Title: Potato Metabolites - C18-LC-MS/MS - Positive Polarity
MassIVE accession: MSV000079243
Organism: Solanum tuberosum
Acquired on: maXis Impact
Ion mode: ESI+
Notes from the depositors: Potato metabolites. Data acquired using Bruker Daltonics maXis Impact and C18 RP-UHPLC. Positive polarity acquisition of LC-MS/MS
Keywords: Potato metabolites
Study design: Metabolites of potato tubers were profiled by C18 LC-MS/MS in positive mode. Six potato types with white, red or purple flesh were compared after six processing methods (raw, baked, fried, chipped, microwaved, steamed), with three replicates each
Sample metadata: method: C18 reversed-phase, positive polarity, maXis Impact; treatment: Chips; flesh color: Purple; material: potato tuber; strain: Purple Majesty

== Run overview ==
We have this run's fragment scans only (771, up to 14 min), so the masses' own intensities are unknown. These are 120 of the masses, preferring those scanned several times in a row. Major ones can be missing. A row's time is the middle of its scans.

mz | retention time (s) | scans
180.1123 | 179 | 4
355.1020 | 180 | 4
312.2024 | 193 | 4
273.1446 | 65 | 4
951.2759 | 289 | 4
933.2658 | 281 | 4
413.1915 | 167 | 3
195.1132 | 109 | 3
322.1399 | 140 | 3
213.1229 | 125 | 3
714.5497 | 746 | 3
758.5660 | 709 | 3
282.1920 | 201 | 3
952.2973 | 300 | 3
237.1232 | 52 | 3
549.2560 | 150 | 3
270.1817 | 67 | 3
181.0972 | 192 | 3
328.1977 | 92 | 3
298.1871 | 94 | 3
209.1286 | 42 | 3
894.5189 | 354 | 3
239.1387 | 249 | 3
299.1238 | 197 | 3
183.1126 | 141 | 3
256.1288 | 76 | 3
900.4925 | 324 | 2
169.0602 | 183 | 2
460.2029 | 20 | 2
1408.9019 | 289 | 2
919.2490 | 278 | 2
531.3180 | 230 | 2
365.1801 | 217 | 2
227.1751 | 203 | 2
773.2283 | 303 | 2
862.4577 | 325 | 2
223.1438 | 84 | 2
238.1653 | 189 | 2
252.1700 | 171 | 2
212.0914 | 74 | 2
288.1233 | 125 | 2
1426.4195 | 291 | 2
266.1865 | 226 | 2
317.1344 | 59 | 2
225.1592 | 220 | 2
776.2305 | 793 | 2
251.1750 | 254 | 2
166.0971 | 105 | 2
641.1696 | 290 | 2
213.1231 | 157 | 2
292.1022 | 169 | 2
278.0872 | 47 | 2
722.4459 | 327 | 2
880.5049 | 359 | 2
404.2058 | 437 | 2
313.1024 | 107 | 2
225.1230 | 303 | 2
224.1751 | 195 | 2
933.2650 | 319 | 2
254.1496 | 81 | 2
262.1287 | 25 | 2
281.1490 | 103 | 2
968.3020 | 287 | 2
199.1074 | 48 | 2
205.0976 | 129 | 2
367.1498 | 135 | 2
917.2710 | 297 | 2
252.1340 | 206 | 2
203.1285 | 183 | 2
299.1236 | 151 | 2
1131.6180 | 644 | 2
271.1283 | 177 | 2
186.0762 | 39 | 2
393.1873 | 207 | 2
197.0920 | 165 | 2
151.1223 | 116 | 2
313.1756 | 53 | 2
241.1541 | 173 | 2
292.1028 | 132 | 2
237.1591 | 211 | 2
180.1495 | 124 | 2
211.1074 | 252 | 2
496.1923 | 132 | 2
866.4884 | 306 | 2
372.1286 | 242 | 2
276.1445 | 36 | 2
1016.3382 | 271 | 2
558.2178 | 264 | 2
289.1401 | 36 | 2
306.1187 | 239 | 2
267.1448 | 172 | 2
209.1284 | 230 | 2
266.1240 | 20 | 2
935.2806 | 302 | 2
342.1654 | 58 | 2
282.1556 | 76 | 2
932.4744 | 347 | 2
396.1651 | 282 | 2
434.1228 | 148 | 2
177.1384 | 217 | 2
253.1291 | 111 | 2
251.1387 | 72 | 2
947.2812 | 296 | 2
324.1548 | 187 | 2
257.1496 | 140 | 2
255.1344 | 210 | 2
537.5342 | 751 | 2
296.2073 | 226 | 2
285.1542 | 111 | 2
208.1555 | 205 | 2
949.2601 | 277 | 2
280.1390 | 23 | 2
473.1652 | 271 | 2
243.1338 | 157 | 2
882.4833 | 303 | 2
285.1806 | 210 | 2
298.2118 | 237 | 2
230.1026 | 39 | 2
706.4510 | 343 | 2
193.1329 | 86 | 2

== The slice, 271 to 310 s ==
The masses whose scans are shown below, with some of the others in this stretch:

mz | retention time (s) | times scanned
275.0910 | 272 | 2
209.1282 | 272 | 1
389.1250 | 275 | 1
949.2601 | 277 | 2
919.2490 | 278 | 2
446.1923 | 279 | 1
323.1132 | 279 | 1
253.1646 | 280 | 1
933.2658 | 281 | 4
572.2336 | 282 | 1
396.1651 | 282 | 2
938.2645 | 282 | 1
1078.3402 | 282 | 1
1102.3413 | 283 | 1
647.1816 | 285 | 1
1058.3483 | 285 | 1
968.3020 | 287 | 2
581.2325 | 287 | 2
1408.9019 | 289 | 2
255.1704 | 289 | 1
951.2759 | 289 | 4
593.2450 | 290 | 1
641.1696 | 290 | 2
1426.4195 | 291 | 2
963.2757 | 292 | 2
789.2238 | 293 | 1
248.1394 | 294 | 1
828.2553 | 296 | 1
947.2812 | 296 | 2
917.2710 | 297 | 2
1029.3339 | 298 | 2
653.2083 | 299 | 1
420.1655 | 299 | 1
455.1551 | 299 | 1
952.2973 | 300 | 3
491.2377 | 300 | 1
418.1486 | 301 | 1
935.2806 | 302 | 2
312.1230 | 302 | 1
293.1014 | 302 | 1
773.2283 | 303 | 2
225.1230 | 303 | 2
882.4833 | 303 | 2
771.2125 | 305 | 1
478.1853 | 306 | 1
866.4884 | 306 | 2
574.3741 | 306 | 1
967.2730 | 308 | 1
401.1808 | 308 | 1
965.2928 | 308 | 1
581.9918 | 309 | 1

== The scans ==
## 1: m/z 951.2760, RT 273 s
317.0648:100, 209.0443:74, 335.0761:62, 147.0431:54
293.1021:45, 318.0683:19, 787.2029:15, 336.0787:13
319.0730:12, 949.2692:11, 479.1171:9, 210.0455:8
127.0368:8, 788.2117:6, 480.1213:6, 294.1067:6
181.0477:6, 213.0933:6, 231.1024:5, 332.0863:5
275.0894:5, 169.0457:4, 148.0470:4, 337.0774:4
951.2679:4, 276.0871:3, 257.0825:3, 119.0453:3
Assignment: Ion formula probably C43H51O24+. (p = 0.51).
Assigned peaks: 951.2679: precursor; 787.2029: C37H39O19+; 479.1171: C22H23O12+; 335.0761: C16H15O8+; 317.0648: C16H13O7+; 293.1021: C15H17O6+; 275.0894: C15H15O5+; 231.1024: C14H15O3+; 209.0443: C10H9O5+; 181.0477: C9H9O4+; 147.0431: C9H7O2+

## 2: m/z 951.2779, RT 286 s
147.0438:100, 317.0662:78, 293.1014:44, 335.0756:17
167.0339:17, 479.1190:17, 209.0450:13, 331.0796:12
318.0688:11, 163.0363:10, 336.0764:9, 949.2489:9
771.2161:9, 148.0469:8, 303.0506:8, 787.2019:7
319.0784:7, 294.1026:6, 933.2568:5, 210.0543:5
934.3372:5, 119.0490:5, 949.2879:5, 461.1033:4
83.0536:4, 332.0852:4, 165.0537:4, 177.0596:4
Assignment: Likely formula C43H50O24 ([M+H]+, ion C43H51O24+). (p = 0.77). Likely class: Flavonoids.
Assigned peaks: 933.2568: C43H49O23+ loss of H2O; 787.2019: C37H39O19+; 479.1190: C22H23O12+; 335.0756: C16H15O8+; 331.0796: C17H15O7+; 319.0784: C16H15O7+; 317.0662: C16H13O7+; 303.0506: C15H11O7+; 293.1014: C15H17O6+; 209.0450: C10H9O5+; 167.0339: C8H7O4+; 165.0537: C9H9O3+; 147.0438: C9H7O2+; 119.0490: C8H7O+

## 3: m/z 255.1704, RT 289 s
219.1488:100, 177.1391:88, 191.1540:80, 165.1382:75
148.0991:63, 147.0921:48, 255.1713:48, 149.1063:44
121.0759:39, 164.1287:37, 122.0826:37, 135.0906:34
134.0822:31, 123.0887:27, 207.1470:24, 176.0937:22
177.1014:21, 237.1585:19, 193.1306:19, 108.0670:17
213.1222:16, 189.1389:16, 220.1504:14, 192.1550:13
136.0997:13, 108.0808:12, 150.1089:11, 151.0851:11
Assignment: Likely formula C13H22N2O3 ([M+H]+, ion C13H23N2O3+). (p = 0.78).
Assigned peaks: 255.1713: precursor; 237.1585: C13H21N2O2+ loss of H2O; 219.1488: C13H19N2O+ loss of 2 H2O; 213.1222: C10H17N2O3+ loss of C3H6; 191.1540: C12H19N2+ loss of CH2O2 + H2O; 189.1389: C12H17N2+; 177.1391: C11H17N2+ loss of C2H6O3; 177.1014: C10H13N2O+; 176.0937: C10H12N2O+•; 165.1382: C10H17N2+ loss of C3H6O3; 164.1287: C7H18NO3+ loss of C6H5N; 151.0851: C8H11N2O+; 149.1063: C9H13N2+; 148.0991: C9H12N2+•; 136.0997: C8H12N2+•; 135.0906: C8H11N2+; 122.0826: C7H10N2+•; 121.0759: C7H9N2+; 108.0808: C7H10N+; 108.0670: C6H8N2+•

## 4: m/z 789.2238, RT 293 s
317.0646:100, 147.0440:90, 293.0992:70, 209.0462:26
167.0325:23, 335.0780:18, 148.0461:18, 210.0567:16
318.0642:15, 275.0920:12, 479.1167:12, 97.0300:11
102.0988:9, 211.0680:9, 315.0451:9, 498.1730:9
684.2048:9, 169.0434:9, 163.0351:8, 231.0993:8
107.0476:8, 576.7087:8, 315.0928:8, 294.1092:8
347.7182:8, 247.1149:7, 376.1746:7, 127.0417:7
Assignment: Likely formula C37H40O19 ([M+H]+, ion C37H41O19+). (p = 0.92).
Assigned peaks: 479.1167: C22H23O12+; 335.0780: C16H15O8+; 317.0646: C16H13O7+; 315.0928: C10H19O11+; 293.0992: C15H17O6+; 275.0920: C15H15O5+; 167.0325: C8H7O4+; 147.0440: C9H7O2+

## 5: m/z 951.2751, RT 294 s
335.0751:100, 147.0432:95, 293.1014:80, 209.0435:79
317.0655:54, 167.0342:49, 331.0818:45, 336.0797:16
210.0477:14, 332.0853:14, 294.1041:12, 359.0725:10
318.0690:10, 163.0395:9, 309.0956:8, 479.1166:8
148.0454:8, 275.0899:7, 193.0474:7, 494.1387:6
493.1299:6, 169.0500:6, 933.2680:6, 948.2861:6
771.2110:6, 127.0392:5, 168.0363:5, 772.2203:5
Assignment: Likely formula C43H50O24 ([M+H]+, ion C43H51O24+). (p = 0.80). Likely class: Flavonoids.
Assigned peaks: 933.2680: C43H49O23+ loss of H2O; 771.2110: C37H39O18+; 479.1166: C22H23O12+; 335.0751: C16H15O8+; 331.0818: C17H15O7+; 317.0655: C16H13O7+; 309.0956: C15H17O7+; 293.1014: C15H17O6+; 275.0899: C15H15O5+; 209.0435: C10H9O5+; 169.0500: C8H9O4+; 167.0342: C8H7O4+; 163.0395: C9H7O3+; 147.0432: C9H7O2+; 127.0392: C6H7O3+

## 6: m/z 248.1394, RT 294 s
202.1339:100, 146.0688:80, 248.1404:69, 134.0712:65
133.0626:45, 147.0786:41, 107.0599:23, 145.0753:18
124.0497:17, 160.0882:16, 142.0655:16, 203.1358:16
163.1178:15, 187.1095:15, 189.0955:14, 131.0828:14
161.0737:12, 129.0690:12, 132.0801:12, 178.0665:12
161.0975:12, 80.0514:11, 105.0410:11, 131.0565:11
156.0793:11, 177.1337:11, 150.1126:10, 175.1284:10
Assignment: Likely formula C13H17N3O2 ([M+H]+, ion C13H18N3O2+). (p = 0.82).
Assigned peaks: 248.1404: precursor; 202.1339: C12H16N3+ loss of CH2O2; 187.1095: C11H13N3+•; 160.0882: C11H12O+•; 156.0793: C11H10N+ loss of C2H8N2O2; 147.0786: C8H9N3+•; 145.0753: C9H9N2+; 142.0655: C10H8N+; 134.0712: C7H8N3+; 133.0626: C7H7N3+•; 132.0801: C9H10N+; 129.0690: C10H9+; 124.0497: C5H6N3O+; 107.0599: C6H7N2+

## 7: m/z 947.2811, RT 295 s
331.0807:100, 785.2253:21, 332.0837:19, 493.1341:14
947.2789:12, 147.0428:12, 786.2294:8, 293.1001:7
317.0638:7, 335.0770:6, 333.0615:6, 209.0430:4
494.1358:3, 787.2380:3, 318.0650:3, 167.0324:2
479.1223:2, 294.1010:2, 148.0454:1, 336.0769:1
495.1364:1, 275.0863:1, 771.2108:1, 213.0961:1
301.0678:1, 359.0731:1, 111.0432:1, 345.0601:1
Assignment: Tentatively Malvidin-3-(p-coumaroyl)-rutinoside-5-glucoside, COc1cc(-c2[o+]c3cc(O)cc(OC4OC(CO)C(O)C(O)C4O)c3cc2OC2OC(COC3OC(C)C(OC(=O)C=Cc4ccc(O)cc4)C(O)C3O)C(O)C(O)C2O)cc(OC)c1O or a related isomer (C44H51O23, [M]+). (p = 0.51).
Assigned peaks: 947.2789: precursor; 785.2253: C38H41O18+; 493.1341: C23H25O12+; 335.0770: C16H15O8+; 333.0615: C16H13O8+; 331.0807: C17H15O7+; 317.0638: C16H13O7+; 293.1001: C15H17O6+; 147.0428: C9H7O2+

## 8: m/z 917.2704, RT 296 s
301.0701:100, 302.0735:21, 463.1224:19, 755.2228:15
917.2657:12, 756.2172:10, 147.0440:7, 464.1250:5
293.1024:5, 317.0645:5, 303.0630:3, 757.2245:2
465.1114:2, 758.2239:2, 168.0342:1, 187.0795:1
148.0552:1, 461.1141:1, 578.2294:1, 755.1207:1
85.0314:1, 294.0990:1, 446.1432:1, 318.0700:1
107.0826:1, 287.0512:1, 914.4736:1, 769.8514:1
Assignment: C43H49O22, [M]+, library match (level 2). SMILES COc1cc(-c2[o+]c3cccc(OC4OC(CO)C(O)C(O)C4O)c3cc2OC2OC(COC3OC(C)C(OC(=O)C=Cc4ccc(O)cc4)C(O)C3O)C(O)C(O)C2O)cc(O)c1O Stereochemistry is not determined.
Assigned peaks: 917.2657: precursor; 463.1224: C22H23O11+; 317.0645: C16H13O7+; 301.0701: C16H13O6+; 293.1024: C15H17O6+; 147.0440: C9H7O2+

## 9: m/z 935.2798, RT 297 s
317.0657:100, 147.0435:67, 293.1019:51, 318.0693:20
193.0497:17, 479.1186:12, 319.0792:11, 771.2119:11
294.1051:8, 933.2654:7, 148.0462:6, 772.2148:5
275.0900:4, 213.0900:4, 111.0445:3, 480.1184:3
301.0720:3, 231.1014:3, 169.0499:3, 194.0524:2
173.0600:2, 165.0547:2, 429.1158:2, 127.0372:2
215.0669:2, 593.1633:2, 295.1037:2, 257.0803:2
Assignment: Ion formula probably C43H51O23+. (p = 0.58).
Assigned peaks: 479.1186: C22H23O12+; 319.0792: C16H15O7+; 317.0657: C16H13O7+; 293.1019: C15H17O6+; 275.0900: C15H15O5+; 213.0900: C14H13O2+; 193.0497: C10H9O4+; 147.0435: C9H7O2+

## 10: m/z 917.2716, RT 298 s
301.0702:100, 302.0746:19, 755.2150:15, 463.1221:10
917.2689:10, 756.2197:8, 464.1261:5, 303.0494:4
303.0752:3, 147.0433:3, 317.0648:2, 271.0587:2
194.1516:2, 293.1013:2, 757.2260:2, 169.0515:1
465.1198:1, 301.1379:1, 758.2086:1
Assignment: [M]+ of C43H49O22; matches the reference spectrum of COc1cc(-c2[o+]c3cccc(OC4OC(CO)C(O)C(O)C4O)c3cc2OC2OC(COC3OC(C)C(OC(=O)C=Cc4ccc(O)cc4)C(O)C3O)C(O)C(O)C2O)cc(O)c1O. Stereochemistry is not determined.
Assigned peaks: 917.2689: precursor; 755.2150: C37H39O17+; 463.1221: C22H23O11+; 317.0648: C16H13O7+; 303.0494: C15H11O7+; 301.0702: C16H13O6+; 293.1013: C15H17O6+; 271.0587: C15H11O5+; 147.0433: C9H7O2+

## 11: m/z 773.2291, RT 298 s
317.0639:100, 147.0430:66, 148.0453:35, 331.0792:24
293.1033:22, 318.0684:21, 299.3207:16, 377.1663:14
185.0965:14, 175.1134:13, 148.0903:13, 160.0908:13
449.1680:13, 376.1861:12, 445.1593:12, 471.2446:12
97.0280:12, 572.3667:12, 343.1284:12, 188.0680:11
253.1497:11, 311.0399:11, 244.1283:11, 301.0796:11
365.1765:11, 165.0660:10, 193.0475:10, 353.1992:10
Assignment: Composition C37H41O18+; not identified further. (p = 0.92).
Assigned peaks: 377.1663: C13H29O12+; 376.1861: C21H28O6+•; 365.1765: C23H25O4+; 331.0792: C17H15O7+; 317.0639: C16H13O7+; 311.0399: C13H11O9+; 293.1033: C15H17O6+; 185.0965: C13H13O+; 147.0430: C9H7O2+; 97.0280: C5H5O2+

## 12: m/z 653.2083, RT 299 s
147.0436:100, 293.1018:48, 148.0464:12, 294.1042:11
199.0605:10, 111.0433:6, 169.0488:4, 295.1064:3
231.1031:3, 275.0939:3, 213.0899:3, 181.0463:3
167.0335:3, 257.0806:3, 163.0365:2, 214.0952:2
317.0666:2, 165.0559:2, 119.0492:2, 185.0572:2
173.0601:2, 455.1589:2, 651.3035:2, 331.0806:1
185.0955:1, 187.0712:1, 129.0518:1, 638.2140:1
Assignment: Composition C30H37O16+; not identified further. (p = 1.00).
Assigned peaks: 293.1018: C15H17O6+; 199.0605: C9H11O5+; 147.0436: C9H7O2+; 111.0433: C6H7O2+

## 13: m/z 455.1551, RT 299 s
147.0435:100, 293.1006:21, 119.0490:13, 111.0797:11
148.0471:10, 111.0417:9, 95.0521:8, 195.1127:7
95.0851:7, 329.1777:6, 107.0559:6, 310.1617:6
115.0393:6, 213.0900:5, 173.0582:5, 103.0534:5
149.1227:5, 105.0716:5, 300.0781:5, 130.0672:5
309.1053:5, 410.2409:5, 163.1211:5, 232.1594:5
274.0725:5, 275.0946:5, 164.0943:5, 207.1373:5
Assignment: Composition C21H27O11+; not identified further. (p = 0.97).
Assigned peaks: 293.1006: C15H17O6+; 275.0946: C8H19O10+; 213.0900: C14H13O2+; 207.1373: C13H19O2+; 173.0582: C11H9O2+; 147.0435: C9H7O2+; 119.0490: C8H7O+; 115.0393: C5H7O3+; 111.0797: C7H11O+; 103.0534: C8H7+; 95.0851: C7H11+

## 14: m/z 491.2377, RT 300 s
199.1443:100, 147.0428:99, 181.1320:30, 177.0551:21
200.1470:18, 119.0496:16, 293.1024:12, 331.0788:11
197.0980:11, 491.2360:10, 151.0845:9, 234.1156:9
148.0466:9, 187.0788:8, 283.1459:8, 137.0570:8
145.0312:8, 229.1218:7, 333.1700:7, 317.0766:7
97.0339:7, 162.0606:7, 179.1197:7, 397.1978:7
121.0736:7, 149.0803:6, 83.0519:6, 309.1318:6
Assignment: Ion formula probably C25H35N2O8+. (p = 0.53).
Assigned peaks: 491.2360: precursor; 333.1700: C19H25O5+; 331.0788: C17H15O7+; 317.0766: C15H13N2O6+; 309.1318: C16H21O6+; 293.1024: C15H17O6+; 283.1459: C22H19+; 229.1218: C15H17O2+; 199.1443: C10H19N2O2+; 181.1320: C10H17N2O+; 177.0551: C10H9O3+; 149.0803: C6H13O4+; 147.0428: C9H7O2+; 119.0496: C8H7O+

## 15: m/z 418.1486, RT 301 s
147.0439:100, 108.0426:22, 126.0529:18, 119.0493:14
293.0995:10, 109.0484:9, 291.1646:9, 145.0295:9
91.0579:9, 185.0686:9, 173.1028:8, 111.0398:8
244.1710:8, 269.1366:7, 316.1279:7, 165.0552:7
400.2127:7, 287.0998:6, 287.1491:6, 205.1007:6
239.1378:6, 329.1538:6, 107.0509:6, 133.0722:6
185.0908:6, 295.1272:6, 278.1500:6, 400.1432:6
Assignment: Ion formula probably C21H24NO8+. (p = 0.84).
Assigned peaks: 293.0995: C15H17O6+; 205.1007: C16H13+; 165.0552: C9H9O3+; 147.0439: C9H7O2+; 119.0493: C8H7O+

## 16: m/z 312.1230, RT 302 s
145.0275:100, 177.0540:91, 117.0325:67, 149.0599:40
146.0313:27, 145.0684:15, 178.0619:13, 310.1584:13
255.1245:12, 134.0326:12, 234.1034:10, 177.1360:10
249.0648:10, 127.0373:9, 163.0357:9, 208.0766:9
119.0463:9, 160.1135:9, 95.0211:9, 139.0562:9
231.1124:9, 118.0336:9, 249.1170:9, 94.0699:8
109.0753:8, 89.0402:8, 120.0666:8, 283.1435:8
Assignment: Composition C18H18NO4+; not identified further. (p = 0.99). Likely class: Cinnamic acids and derivatives.
Assigned peaks: 255.1245: C16H17NO2+•; 234.1034: C17H14O+•; 208.0766: C14H10NO+; 178.0619: C10H10O3+•; 177.0540: C10H9O3+; 149.0599: C9H9O2+; 145.0275: C9H5O2+; 117.0325: C8H5O+

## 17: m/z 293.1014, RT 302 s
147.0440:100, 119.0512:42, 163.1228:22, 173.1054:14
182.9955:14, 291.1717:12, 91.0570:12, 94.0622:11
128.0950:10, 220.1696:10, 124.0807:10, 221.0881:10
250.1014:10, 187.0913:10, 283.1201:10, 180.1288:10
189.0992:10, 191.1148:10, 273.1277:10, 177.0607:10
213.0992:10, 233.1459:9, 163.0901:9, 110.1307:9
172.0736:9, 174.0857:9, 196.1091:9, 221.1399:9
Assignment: Ion formula probably C15H17O6+. Much of the strong signal is not assigned to this ion.

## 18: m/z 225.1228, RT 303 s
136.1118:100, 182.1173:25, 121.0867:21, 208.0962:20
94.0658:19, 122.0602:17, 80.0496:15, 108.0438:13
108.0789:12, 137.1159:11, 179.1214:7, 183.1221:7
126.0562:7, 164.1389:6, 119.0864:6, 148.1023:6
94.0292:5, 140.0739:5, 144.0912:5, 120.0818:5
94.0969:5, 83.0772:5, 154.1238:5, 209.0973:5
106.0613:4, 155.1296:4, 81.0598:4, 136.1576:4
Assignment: Likely formula C11H16N2O3 ([M+H]+, ion C11H17N2O3+). (p = 0.94).
Assigned peaks: 208.0962: C11H14NO3+ loss of NH3; 182.1173: C10H16NO2+ loss of HNCO; 136.1118: C9H14N+ loss of C2H3NO3; 122.0602: C7H8NO+; 121.0867: C5H13O3+; 119.0864: C9H11+; 108.0438: C6H6NO+; 94.0658: C6H8N+; 94.0292: C5H4NO+; 80.0496: C5H6N+

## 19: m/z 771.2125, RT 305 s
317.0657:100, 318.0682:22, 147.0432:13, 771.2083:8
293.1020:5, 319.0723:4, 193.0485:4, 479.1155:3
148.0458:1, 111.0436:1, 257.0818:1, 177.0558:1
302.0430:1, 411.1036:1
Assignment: Composition C37H39O18+; not identified further. (p = 1.00).
Assigned peaks: 771.2083: precursor; 317.0657: C16H13O7+; 293.1020: C15H17O6+; 193.0485: C10H9O4+; 147.0432: C9H7O2+

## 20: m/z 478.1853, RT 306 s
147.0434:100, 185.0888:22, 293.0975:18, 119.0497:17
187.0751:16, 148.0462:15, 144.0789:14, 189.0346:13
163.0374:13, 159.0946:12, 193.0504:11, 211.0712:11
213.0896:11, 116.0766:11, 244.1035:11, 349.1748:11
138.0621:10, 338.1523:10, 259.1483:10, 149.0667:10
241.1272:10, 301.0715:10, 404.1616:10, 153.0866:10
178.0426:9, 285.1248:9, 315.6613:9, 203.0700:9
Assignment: Ion formula probably C27H28NO7+. (p = 0.72).
Assigned peaks: 338.1523: C24H20NO+; 301.0715: C16H13O6+; 285.1248: C21H17O+; 259.1483: C20H19+; 213.0896: C14H13O2+; 203.0700: C12H11O3+; 193.0504: C10H9O4+; 187.0751: C12H11O2+; 163.0374: C9H7O3+; 147.0434: C9H7O2+; 119.0497: C8H7O+

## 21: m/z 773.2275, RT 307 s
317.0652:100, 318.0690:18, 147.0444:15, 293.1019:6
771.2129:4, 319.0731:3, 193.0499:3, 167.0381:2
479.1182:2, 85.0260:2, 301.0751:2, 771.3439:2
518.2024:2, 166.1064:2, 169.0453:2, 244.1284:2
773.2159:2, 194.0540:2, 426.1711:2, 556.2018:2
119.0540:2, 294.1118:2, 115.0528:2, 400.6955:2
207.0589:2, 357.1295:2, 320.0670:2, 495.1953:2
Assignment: Ion formula probably C37H41O18+. (p = 0.62).
Assigned peaks: 317.0652: C16H13O7+; 293.1019: C15H17O6+; 147.0444: C9H7O2+

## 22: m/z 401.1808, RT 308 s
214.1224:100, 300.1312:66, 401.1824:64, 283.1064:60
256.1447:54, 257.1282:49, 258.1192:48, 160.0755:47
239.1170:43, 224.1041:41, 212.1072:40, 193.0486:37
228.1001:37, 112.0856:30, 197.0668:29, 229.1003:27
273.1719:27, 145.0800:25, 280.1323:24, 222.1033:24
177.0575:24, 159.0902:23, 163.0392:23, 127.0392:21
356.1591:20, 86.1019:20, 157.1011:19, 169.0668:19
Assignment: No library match. No confident formula. Precursor loses CH3NO to 356.1591. Fragments with one fitting formula: 157.1011 C12H13+.

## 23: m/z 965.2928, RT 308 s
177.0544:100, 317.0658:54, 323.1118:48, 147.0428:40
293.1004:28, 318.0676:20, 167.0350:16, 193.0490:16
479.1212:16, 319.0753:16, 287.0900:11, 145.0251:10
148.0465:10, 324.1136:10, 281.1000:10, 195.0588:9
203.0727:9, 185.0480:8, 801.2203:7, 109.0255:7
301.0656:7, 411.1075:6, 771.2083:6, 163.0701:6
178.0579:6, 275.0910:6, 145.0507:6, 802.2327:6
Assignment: Likely formula C44H52O24 ([M+H]+, ion C44H53O24+). (p = 0.81).
Assigned peaks: 801.2203: C38H41O19+; 771.2083: C37H39O18+; 411.1075: C22H19O8+; 323.1118: C16H19O7+; 317.0658: C16H13O7+; 293.1004: C15H17O6+; 287.0900: C16H15O5+; 281.1000: C14H17O6+; 275.0910: C15H15O5+; 193.0490: C10H9O4+; 177.0544: C10H9O3+; 147.0428: C9H7O2+

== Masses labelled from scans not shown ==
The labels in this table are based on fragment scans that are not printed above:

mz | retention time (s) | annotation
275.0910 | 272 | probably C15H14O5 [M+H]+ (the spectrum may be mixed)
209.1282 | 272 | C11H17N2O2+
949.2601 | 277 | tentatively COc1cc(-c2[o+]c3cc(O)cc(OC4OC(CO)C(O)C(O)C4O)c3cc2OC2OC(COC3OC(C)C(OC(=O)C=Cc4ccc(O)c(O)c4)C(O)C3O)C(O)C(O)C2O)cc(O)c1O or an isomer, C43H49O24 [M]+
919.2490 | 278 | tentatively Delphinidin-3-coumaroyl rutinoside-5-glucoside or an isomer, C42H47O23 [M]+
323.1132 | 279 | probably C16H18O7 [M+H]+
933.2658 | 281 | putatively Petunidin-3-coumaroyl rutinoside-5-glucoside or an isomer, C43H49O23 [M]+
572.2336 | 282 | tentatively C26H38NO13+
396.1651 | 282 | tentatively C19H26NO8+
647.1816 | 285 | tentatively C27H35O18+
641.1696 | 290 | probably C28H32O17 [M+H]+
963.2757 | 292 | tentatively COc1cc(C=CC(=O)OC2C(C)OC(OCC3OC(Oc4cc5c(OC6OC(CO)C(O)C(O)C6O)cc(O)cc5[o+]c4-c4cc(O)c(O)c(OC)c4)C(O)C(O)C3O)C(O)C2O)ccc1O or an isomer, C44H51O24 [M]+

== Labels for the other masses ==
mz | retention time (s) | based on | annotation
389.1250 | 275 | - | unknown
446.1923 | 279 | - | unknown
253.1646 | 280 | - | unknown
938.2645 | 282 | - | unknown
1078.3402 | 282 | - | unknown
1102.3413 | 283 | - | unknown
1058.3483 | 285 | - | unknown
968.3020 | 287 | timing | probably [M+NH4]+ of the molecule that gives 951.2759 (C43H50O24)
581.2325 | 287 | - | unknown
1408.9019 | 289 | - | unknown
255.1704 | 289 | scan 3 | probably C13H22N2O3 [M+H]+
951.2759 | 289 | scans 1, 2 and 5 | probably C43H50O24 [M+H]+
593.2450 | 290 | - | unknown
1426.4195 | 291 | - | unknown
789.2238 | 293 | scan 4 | probably C37H40O19 [M+H]+
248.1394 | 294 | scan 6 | probably C13H17N3O2 [M+H]+
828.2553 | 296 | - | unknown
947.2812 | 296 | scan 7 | tentatively Malvidin-3-(p-coumaroyl)-rutinoside-5-glucoside or an isomer, C44H51O23 [M]+
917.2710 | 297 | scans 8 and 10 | putatively COc1cc(-c2[o+]c3cccc(OC4OC(CO)C(O)C(O)C4O)c3cc2OC2OC(COC3OC(C)C(OC(=O)C=Cc4ccc(O)cc4)C(O)C3O)C(O)C(O)C2O)cc(O)c1O or an isomer, C43H49O22 [M]+
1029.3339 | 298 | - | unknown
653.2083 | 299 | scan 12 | C30H37O16+
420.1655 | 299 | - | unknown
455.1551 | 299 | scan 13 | C21H27O11+
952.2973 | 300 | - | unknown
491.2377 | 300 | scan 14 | tentatively C25H35N2O8+
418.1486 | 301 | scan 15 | tentatively C21H24NO8+
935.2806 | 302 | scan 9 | tentatively C43H51O23+
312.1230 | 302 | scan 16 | C18H18NO4+
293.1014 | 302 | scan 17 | tentatively C15H17O6+ (the spectrum may be mixed)
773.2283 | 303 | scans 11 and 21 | C37H41O18+
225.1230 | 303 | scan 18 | probably C11H16N2O3 [M+H]+
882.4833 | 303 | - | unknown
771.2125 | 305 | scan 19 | C37H39O18+
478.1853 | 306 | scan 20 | tentatively C27H28NO7+
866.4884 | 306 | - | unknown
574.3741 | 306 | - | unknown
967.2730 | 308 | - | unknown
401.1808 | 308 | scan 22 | unknown
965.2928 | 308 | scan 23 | probably C44H52O24 [M+H]+
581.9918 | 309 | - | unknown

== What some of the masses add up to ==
- At 289 s, 2 masses probably come from one molecule, C43H50O24: 951.2759 [M+H]+ and 968.3020 [M+NH4]+.